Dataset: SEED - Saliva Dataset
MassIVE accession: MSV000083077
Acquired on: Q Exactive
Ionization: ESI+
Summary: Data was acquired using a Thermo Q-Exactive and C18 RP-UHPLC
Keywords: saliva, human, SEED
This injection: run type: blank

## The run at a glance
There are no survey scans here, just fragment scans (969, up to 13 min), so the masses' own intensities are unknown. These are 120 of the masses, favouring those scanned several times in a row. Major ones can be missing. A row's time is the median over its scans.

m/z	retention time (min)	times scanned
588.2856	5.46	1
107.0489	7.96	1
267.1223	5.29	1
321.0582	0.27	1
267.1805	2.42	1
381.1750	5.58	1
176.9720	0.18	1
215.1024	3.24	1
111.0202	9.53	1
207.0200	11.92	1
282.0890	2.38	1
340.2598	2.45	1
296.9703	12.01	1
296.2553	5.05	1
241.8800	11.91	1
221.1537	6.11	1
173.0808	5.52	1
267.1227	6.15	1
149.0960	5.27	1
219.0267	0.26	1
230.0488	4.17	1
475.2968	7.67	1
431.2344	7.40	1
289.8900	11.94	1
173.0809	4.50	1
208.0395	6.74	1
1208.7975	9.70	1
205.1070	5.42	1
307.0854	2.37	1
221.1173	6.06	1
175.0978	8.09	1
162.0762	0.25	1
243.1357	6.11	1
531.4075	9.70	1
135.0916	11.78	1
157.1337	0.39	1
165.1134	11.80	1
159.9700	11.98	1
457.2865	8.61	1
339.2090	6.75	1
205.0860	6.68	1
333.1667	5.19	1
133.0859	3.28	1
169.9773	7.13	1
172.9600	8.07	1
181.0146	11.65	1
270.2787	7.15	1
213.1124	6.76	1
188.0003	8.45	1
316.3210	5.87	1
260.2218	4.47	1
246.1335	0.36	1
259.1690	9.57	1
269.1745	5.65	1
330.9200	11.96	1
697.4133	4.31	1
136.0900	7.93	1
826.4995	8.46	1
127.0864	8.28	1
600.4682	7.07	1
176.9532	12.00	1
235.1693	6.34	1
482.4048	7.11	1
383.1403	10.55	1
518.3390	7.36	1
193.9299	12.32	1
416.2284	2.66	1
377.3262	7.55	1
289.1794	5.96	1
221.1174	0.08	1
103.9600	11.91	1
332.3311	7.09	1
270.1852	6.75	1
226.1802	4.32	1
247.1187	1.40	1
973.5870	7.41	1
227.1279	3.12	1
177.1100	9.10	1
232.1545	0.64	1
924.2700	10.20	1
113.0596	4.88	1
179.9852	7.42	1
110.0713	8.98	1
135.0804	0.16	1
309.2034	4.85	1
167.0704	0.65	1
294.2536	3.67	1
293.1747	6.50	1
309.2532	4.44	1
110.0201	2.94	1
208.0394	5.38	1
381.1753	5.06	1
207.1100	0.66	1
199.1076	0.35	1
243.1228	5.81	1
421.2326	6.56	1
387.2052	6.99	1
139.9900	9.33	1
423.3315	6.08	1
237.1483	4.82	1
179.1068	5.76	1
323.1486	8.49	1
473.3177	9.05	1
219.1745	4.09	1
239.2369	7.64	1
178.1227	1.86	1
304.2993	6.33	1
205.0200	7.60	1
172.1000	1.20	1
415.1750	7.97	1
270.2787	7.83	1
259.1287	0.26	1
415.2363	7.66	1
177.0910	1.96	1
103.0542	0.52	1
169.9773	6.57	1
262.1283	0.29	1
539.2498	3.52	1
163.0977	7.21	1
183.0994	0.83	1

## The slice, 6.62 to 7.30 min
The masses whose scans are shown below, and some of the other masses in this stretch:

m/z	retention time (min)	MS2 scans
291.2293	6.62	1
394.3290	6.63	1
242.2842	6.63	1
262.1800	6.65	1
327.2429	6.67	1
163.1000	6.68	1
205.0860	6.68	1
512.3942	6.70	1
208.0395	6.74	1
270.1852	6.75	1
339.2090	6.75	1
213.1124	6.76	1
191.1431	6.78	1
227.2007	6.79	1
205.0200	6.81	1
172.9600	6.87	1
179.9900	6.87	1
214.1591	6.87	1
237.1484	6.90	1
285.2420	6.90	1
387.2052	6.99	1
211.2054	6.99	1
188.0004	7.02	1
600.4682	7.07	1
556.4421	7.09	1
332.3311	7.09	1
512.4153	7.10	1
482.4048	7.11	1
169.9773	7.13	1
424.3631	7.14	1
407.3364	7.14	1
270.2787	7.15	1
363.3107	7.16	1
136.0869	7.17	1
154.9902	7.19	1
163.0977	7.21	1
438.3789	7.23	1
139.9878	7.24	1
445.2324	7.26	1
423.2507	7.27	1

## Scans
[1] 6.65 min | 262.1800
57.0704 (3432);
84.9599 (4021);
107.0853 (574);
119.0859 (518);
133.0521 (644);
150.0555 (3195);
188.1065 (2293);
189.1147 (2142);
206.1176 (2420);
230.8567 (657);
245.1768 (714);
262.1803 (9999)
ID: Composition C16H24NO2+; not identified further. Estimated probability 0.96.
Annotated peaks:
57.0704 C4H9+
107.0853 C8H11+
119.0859 C9H11+
133.0521 C8H7NO+•
150.0555 C8H8NO2+
188.1065 C12H14NO+
189.1147 C12H15NO+•
206.1176 C12H16NO2+
245.1768 C16H23NO+•
262.1803 precursor

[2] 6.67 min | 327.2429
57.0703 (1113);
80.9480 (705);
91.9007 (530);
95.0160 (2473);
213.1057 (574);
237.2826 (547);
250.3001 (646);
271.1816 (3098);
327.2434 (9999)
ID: Tentative composition C21H31N2O+.

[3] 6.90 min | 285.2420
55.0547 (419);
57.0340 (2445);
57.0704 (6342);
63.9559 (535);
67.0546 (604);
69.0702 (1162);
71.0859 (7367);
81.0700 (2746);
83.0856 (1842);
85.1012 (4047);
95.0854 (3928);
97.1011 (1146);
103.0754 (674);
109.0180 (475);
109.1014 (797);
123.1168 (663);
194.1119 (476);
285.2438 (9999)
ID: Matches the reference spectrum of MG 14:0: C17H34O4, ion [M+H-H2O]+.
Annotated peaks:
55.0547 C4H7+
57.0340 C3H5O+
57.0704 C4H9+
67.0546 C5H7+
69.0702 C5H9+
71.0859 C5H11+
81.0700 C6H9+
83.0856 C6H11+
85.1012 C6H13+
95.0854 C7H11+
97.1011 C7H13+
103.0754 C5H11O2+
109.1014 C8H13+
123.1168 C9H15+
285.2438 precursor

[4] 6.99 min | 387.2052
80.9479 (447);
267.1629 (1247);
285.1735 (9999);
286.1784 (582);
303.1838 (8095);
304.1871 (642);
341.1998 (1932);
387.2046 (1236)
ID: Neutral losses: CH2O2 to 341.1998. Formula candidates: C16H37O6P2+ 0.18.

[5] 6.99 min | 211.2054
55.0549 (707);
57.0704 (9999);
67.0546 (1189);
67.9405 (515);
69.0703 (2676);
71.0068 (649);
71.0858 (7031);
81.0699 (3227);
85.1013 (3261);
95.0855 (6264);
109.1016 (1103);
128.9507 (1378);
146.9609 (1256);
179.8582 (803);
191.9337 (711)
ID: Composition C14H27O+; not identified further. Estimated probability 1.00. Likely class: Fatty Acyls.
Annotated peaks:
55.0549 C4H7+
57.0704 C4H9+
67.0546 C5H7+
69.0703 C5H9+
71.0858 C5H11+
81.0699 C6H9+
85.1013 C6H13+
95.0855 C7H11+
109.1016 C8H13+

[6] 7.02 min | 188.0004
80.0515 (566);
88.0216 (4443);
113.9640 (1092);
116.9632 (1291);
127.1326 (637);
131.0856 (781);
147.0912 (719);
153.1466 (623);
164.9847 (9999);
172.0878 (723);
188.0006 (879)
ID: Likely inorganic or metal-containing ion. Estimated probability 0.80.

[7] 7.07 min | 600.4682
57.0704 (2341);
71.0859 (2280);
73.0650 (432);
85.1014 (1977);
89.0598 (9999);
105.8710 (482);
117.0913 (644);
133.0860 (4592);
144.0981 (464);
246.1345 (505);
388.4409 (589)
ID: Putatively Polidocanol (C30H62O10, [M+NH4]+): CCCCCCCCCCCCOCCOCCOCCOCCOCCOCCOCCOCCOCCO Chain isomers are possible.
Annotated peaks:
57.0704 C4H9+
71.0859 C5H11+
73.0650 C4H9O+
85.1014 C6H13+
89.0598 C4H9O2+
117.0913 C6H13O2+
133.0860 C6H13O3+

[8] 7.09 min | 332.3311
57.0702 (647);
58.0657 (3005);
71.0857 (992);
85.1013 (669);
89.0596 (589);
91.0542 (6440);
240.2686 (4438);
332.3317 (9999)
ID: Composition C23H42N+; not identified further. Estimated probability 1.00.
Annotated peaks:
57.0702 C4H9+
58.0657 C3H8N+
71.0857 C5H11+
85.1013 C6H13+
91.0542 C7H7+
240.2686 C16H34N+
332.3317 precursor

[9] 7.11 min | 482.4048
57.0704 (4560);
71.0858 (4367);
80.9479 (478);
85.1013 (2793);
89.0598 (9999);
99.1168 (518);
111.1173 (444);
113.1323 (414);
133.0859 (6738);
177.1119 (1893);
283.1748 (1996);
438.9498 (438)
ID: C25H56NO7+; most likely C25H52O7 as [M+NH4]+. No structure assigned. Estimated probability 0.98. Likely class: Organooxygen compounds.
Annotated peaks:
57.0704 C4H9+
71.0858 C5H11+
85.1013 C6H13+
99.1168 C7H15+
111.1173 C8H15+
113.1323 C8H17+
283.1748 C12H27O7+

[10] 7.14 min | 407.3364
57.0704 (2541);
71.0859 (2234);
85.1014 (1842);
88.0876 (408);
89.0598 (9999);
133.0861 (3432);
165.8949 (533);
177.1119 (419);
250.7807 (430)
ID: Level 3: C22H46O6 | [M+H]+ | Laureth-5 or isomer | CCCCCCCCCCCCOCCOCCOCCOCCOCCO Branching and double-bond position are not determined by this spectrum.
Annotated peaks:
57.0704 C4H9+
71.0859 C5H11+
85.1014 C6H13+

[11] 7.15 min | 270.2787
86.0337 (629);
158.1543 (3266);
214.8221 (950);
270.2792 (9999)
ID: Composition C17H36NO+; not identified further. Estimated probability 0.96.
Annotated peaks:
158.1543 C9H20NO+
270.2792 precursor

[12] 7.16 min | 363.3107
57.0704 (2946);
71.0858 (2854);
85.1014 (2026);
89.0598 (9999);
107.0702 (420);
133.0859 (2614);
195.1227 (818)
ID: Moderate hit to 3,6,9,12-Tetraoxatetracosan-1-ol, C(COCCOCCOCCO)OCCCCCCCCCCCC; C20H42O5 as [M+H]+. The formula is firmer than the structure. The spectrum does not place double bonds or branches.
Annotated peaks:
57.0704 C4H9+
71.0858 C5H11+
85.1014 C6H13+
107.0702 C4H11O3+
195.1227 C8H19O5+

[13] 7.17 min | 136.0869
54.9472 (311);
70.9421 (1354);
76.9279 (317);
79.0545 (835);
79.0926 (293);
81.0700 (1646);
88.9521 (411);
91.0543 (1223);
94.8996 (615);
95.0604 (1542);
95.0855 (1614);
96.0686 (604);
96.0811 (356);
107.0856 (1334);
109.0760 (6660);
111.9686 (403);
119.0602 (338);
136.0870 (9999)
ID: Composition C7H10N3+; not identified further. Estimated probability 1.00.
Annotated peaks:
79.0545 C6H7+
81.0700 C6H9+
95.0604 C5H7N2+
96.0811 C6H10N+
109.0760 C6H9N2+
119.0602 C7H7N2+
136.0870 precursor

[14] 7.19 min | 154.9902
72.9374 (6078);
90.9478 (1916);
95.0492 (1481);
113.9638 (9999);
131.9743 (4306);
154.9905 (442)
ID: Likely inorganic or metal-containing ion. Estimated probability 0.80.

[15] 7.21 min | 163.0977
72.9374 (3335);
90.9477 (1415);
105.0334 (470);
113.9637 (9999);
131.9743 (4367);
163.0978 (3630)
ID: Tentative composition C8H11N4+. A better scan would help confirm this. Some main peaks are unassigned, so the spectrum may be mixed.

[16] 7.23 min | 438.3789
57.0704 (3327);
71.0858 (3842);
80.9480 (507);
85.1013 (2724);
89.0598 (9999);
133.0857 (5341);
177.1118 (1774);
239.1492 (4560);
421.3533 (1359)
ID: C23H52NO6+; most likely C23H48O6 as [M+NH4]+. No structure assigned. Estimated probability 0.98.
Annotated peaks:
57.0704 C4H9+
71.0858 C5H11+
85.1013 C6H13+
239.1492 C10H23O6+
421.3533 C23H49O6+

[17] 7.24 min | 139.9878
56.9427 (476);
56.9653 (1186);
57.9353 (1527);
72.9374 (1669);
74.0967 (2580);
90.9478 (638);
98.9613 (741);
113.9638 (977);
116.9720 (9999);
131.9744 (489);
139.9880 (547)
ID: Likely inorganic or metal-containing ion. A better scan would help confirm this. Estimated probability 0.78.

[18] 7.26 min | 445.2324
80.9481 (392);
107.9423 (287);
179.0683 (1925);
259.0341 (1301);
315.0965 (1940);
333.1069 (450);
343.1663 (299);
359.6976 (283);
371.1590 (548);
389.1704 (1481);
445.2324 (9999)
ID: Tentatively dibutyl 2-dibutoxyphosphorylbutanedioate, CCCCOC(=O)CC(C(=O)OCCCC)P(=O)(OCCCC)OCCCC (C20H39O7P, [M+Na]+). Estimated probability 0.52. Likely class: Organic phosphonic acids and derivatives.
Annotated peaks:
179.0683 C8H12NaO3+
259.0341 C8H13NaO6P+
315.0965 C12H21NaO6P+
333.1069 C12H23NaO7P+
343.1663 C17H28O5P+
371.1590 C16H29NaO6P+
389.1704 C16H31NaO7P+
445.2324 precursor
Chance of each structure for C20H39O7P [M+Na]+:
0.52 dibutyl 2-dibutoxyphosphorylbutanedioate, CCCCOC(=O)CC(C(=O)OCCCC)P(=O)(OCCCC)OCCCC
0.06 CC(C)COC(=O)CC(C(=O)OCC(C)C)P(=O)(OCC(C)C)OCC(C)C (in silico)
0.42 something else

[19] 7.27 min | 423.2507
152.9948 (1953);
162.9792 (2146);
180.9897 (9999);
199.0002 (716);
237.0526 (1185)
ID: Comes out with scan 18, and together they fit one molecule, C20H39O7P, as [M+Na]+ there and [M+H]+ here. Tentatively dibutyl 2-dibutoxyphosphorylbutanedioate, CCCCOC(=O)CC(C(=O)OCCCC)P(=O)(OCCCC)OCCCC (C20H39O7P, [M+H]+). Estimated probability 0.63. Likely class: Organic phosphonic acids and derivatives.
Annotated peaks:
152.9948 C3H6O5P+
162.9792 C4H4O5P+
180.9897 C4H6O6P+
199.0002 C4H8O7P+
237.0526 C8H14O6P+
Chance of each structure for C20H39O7P [M+H]+:
0.63 dibutyl 2-dibutoxyphosphorylbutanedioate, CCCCOC(=O)CC(C(=O)OCCCC)P(=O)(OCCCC)OCCCC
0.37 something else

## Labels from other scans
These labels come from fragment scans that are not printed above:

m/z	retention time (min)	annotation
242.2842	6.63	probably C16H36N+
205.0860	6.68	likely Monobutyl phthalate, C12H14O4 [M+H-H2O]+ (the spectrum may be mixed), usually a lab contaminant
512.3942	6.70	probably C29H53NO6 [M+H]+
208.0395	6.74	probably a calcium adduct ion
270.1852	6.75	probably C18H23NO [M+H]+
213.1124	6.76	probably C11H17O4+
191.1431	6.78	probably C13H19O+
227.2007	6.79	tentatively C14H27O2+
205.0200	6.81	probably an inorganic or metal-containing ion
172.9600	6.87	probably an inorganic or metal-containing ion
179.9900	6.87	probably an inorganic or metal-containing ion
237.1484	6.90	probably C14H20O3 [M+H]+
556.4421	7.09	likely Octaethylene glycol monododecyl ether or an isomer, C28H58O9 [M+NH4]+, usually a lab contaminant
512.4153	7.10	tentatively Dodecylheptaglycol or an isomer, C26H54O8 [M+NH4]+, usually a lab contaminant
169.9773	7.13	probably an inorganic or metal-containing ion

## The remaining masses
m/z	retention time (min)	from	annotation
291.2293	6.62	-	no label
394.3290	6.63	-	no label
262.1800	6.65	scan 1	C16H24NO2+
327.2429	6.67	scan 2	tentatively C21H31N2O+
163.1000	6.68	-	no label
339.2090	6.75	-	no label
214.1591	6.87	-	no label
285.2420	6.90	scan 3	putatively MG 14:0, C17H34O4 [M+H-H2O]+
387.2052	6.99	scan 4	no label
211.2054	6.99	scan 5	C14H27O+
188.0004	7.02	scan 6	probably an inorganic or metal-containing ion
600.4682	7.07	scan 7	putatively Polidocanol or an isomer, C30H62O10 [M+NH4]+, usually a lab contaminant
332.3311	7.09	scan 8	C23H42N+
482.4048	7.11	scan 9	probably C25H52O7 [M+NH4]+
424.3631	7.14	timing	probably [M+NH4]+ of the molecule that gives 407.3364 (tentatively Laureth-5 or an isomer), usually a lab contaminant
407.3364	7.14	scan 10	tentatively Laureth-5 or an isomer, C22H46O6 [M+H]+, usually a lab contaminant
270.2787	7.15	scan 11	C17H36NO+
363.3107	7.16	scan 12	tentatively 3,6,9,12-Tetraoxatetracosan-1-ol or an isomer, C20H42O5 [M+H]+, usually a lab contaminant
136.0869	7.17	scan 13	C7H10N3+
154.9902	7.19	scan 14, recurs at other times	probably an inorganic or metal-containing ion (perhaps background, or a peak's tail)
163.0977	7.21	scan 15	tentatively C8H11N4+ (the spectrum may be mixed)
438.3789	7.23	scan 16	probably C23H48O6 [M+NH4]+
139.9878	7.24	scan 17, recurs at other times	probably an inorganic or metal-containing ion (perhaps background, or a peak's tail)
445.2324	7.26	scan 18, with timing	probably [M+Na]+ of the molecule that gives 423.2507 (tentatively dibutyl 2-dibutoxyphosphorylbutanedioate), usually a lab contaminant
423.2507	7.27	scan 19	tentatively dibutyl 2-dibutoxyphosphorylbutanedioate, C20H39O7P [M+H]+, usually a lab contaminant

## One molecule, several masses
- At 7.14 min, 2 masses probably come from one molecule, tentatively Laureth-5 or an isomer (C22H46O6), usually a lab contaminant: 407.3364 [M+H]+ and 424.3631 [M+NH4]+.
- At 7.27 min, 2 masses probably come from one molecule, tentatively dibutyl 2-dibutoxyphosphorylbutanedioate (C20H39O7P), usually a lab contaminant: 423.2507 [M+H]+ and 445.2324 [M+Na]+.